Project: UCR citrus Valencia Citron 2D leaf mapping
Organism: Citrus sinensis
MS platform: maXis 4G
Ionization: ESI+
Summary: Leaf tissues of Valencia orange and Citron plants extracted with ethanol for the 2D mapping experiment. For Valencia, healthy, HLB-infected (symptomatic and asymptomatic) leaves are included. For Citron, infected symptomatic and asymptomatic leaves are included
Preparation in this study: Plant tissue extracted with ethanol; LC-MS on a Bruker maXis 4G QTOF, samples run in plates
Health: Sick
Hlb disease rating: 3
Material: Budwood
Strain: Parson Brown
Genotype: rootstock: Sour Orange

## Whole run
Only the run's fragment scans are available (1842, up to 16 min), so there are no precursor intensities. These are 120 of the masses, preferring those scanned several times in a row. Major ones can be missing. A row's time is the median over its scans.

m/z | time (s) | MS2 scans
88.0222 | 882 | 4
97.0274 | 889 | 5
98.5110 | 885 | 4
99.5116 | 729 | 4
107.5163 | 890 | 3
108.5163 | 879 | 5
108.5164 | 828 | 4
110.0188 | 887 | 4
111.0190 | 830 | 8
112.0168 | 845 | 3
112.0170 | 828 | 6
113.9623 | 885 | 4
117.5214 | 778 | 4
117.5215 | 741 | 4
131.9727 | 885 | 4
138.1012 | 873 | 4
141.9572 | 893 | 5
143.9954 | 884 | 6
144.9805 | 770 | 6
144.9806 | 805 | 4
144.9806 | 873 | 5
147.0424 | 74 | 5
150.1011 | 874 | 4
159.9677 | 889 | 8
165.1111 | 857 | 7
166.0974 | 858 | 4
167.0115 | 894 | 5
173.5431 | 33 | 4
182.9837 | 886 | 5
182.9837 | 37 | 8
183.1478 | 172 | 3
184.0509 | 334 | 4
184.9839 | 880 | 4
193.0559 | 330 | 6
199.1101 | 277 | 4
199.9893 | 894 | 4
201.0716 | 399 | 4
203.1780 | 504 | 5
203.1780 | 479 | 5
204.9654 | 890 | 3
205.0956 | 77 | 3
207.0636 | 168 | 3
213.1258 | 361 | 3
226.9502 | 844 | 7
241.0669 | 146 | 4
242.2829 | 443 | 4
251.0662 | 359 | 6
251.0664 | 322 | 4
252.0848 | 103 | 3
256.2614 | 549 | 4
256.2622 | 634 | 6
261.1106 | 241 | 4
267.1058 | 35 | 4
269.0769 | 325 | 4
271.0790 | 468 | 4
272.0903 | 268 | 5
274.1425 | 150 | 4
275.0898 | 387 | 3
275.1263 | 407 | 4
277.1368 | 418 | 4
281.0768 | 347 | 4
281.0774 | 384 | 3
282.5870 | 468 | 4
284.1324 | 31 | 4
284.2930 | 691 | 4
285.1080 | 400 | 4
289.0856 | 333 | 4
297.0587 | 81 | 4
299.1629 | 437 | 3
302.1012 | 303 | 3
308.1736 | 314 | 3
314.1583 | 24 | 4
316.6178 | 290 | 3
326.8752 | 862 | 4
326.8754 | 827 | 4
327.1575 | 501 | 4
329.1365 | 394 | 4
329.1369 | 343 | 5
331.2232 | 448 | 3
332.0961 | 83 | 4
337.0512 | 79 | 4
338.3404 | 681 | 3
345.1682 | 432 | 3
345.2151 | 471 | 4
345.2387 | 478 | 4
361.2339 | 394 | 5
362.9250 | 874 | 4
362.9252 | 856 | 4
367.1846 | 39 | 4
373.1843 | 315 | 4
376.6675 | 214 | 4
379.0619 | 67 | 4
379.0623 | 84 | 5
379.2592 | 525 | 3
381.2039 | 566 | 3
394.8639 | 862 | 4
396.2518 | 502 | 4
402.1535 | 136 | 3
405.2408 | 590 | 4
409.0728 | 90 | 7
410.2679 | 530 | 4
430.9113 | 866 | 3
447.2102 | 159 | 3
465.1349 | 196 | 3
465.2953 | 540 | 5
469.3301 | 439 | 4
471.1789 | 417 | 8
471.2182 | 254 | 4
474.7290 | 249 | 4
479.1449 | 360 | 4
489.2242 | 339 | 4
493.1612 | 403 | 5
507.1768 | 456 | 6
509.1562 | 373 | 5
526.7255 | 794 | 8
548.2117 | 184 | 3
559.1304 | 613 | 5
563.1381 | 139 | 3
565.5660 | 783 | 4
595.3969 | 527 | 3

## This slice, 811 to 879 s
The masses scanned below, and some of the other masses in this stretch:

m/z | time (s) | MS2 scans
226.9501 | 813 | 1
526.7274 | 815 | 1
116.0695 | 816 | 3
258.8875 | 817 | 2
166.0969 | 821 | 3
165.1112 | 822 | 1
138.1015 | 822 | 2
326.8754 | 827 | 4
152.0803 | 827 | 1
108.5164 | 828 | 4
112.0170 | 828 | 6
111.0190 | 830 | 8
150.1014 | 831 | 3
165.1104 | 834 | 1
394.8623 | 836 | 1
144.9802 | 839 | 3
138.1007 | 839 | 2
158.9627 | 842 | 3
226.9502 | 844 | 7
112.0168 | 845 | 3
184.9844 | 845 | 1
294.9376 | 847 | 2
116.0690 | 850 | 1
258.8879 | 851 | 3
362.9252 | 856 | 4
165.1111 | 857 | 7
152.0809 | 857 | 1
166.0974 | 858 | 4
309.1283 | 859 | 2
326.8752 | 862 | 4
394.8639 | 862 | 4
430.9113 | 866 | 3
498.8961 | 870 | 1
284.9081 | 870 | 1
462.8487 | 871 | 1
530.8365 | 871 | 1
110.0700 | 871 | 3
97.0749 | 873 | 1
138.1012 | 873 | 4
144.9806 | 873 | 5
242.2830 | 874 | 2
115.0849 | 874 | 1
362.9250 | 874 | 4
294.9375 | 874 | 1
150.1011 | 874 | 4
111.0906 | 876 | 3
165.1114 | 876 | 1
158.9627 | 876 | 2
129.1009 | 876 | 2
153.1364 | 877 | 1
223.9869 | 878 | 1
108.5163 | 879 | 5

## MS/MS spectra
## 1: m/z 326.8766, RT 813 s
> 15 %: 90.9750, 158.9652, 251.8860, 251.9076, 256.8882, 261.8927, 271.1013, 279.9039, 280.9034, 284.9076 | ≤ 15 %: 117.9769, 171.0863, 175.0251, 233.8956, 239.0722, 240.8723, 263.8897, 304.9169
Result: Reads as inorganic or metal-containing ion. This scan alone may not settle the call.

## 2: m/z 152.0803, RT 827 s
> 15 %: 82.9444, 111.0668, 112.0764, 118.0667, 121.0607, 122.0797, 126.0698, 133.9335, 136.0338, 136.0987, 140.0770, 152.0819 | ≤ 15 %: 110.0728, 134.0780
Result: Tentative composition C7H10N3O+. This scan alone may not settle the call.

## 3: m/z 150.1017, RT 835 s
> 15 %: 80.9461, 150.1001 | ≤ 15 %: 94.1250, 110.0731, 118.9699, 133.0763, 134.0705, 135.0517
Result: Tentative composition C8H12N3+. This scan alone may not settle the call.

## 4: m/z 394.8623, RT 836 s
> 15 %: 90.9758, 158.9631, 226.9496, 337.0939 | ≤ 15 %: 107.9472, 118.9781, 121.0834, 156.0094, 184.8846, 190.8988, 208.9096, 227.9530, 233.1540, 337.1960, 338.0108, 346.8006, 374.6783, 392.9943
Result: Reads as inorganic or metal-containing ion.

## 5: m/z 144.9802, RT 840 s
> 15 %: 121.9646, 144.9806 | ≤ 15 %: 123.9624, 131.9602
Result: Reads as inorganic or metal-containing ion.

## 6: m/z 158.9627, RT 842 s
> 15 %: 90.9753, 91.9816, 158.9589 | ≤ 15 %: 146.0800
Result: Reads as salt cluster ion. This scan alone may not settle the call.

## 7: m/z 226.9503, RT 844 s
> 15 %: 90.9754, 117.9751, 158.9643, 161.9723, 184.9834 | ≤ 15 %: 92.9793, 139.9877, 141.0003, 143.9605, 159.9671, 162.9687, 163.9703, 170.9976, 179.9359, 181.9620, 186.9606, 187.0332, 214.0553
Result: Reads as salt cluster ion. This scan alone may not settle the call.

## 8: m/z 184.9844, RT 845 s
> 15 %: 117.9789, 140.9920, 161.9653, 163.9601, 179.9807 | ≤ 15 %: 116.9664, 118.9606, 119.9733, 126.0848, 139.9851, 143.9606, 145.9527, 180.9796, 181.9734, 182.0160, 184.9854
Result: Reads as inorganic or metal-containing ion.

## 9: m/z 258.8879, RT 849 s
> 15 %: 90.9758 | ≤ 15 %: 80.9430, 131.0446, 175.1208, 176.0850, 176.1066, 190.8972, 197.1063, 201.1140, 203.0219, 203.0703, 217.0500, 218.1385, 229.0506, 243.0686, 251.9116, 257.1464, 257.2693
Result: Probably not a sample metabolite as such: salt cluster ion, CH5O4Cl2Na3K+. This scan alone may not settle the call.

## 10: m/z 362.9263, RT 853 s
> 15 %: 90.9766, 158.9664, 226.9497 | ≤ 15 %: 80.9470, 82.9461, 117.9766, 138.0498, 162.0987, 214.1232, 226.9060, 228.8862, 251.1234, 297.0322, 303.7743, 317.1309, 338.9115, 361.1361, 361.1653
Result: Reads as salt cluster ion. This scan alone may not settle the call.

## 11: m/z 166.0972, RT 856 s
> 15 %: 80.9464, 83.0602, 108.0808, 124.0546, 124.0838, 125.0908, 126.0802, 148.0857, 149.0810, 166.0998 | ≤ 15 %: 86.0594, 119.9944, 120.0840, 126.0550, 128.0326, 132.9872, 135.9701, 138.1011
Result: The ion is C8H12N3O+. This scan alone may not settle the call.

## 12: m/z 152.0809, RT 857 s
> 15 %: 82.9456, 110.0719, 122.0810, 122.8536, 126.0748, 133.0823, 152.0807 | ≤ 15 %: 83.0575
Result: Tentative composition C7H10N3O+. This scan alone may not settle the call.

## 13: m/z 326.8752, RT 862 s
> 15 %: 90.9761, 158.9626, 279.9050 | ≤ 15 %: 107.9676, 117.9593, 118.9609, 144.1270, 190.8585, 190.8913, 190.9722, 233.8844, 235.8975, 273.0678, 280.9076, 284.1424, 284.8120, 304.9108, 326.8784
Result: Reads as inorganic or metal-containing ion. This scan alone may not settle the call.

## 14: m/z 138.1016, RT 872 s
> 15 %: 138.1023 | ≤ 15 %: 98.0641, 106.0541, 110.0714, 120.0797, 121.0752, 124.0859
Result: The ion is C7H12N3+. This scan alone may not settle the call.

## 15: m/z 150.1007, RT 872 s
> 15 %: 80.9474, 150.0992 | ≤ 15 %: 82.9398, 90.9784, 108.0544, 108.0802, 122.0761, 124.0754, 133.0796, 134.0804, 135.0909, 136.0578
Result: By mass alone: 134.0804 C5H12NO3+, 108.0802 C7H10N+. Formula: undetermined. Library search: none.

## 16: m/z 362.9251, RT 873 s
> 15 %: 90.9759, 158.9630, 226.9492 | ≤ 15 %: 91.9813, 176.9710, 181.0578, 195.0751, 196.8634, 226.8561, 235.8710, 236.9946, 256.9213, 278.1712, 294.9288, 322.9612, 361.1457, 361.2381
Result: Reads as salt cluster ion.

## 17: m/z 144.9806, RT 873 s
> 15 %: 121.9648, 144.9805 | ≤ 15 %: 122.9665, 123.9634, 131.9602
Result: Reads as inorganic or metal-containing ion.

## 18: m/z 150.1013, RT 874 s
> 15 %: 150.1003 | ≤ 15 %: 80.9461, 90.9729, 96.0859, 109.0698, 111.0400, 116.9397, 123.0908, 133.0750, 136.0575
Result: Tentative composition C8H12N3+. This scan alone may not settle the call.

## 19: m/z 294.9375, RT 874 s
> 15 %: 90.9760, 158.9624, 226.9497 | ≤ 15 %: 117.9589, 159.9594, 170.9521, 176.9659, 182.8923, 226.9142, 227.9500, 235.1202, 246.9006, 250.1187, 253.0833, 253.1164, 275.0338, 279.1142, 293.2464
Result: Reads as salt cluster ion.

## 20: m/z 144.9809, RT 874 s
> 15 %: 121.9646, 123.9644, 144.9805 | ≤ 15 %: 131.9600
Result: Reads as inorganic or metal-containing ion. This scan alone may not settle the call.

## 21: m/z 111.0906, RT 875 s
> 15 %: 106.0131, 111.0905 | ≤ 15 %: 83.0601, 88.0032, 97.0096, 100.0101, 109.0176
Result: Tentative composition C6H11N2+.

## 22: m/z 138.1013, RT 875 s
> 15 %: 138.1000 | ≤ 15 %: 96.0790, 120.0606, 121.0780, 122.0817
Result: The ion is C7H12N3+. This scan alone may not settle the call.

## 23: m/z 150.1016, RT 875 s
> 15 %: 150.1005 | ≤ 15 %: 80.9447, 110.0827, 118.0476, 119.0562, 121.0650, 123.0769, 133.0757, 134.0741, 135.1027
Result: Tentative composition C8H12N3+. This scan alone may not settle the call.

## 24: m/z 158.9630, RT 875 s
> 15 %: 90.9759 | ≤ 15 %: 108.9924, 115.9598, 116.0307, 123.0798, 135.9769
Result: Reads as salt cluster ion. This scan alone may not settle the call.

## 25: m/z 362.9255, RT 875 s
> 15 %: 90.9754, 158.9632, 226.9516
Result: Reads as salt cluster ion.

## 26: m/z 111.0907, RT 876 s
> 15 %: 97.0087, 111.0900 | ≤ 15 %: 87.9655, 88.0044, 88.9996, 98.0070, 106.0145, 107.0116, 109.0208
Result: Tentative composition C6H11N2+. This scan alone may not settle the call.

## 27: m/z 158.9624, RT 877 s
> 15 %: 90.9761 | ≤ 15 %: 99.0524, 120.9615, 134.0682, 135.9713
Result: Reads as salt cluster ion. This scan alone may not settle the call.

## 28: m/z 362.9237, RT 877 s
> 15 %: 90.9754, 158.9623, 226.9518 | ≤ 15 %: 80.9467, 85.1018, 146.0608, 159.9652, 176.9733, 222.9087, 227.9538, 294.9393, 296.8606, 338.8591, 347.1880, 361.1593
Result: Reads as salt cluster ion.

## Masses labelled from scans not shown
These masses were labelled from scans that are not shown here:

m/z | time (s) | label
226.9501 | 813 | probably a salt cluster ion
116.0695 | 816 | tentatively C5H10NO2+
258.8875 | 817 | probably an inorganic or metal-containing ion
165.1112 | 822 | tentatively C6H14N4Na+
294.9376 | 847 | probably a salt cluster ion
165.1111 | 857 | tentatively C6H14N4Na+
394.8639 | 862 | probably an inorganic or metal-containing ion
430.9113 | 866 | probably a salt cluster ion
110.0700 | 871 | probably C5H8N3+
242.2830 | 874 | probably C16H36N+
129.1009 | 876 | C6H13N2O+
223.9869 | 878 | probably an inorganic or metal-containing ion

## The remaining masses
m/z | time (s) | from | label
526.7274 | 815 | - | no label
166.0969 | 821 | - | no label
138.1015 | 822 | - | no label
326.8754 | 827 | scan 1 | probably an inorganic or metal-containing ion
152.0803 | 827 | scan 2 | tentatively C7H10N3O+
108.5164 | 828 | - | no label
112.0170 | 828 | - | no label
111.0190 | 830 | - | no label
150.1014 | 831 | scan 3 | tentatively C8H12N3+
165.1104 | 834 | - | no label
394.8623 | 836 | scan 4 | probably an inorganic or metal-containing ion
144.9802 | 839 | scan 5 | probably an inorganic or metal-containing ion
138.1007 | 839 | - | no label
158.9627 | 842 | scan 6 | probably a salt cluster ion
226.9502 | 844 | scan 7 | probably a salt cluster ion
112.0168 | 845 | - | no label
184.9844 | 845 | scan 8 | probably an inorganic or metal-containing ion
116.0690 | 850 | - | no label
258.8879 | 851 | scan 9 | probably a salt cluster ion
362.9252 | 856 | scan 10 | probably a salt cluster ion
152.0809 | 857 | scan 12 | tentatively C7H10N3O+
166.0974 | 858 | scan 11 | probably C8H12N3O+
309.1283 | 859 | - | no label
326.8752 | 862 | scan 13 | probably an inorganic or metal-containing ion
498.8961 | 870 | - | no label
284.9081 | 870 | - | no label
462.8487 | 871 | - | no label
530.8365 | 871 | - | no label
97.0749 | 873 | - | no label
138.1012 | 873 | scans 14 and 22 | probably C7H12N3+
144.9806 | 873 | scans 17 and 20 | probably an inorganic or metal-containing ion
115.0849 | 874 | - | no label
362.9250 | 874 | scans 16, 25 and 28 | probably a salt cluster ion
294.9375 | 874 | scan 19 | probably a salt cluster ion
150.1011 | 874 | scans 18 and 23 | tentatively C8H12N3+
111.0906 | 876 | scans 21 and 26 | tentatively C6H11N2+
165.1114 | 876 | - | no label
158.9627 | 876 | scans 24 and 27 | probably a salt cluster ion
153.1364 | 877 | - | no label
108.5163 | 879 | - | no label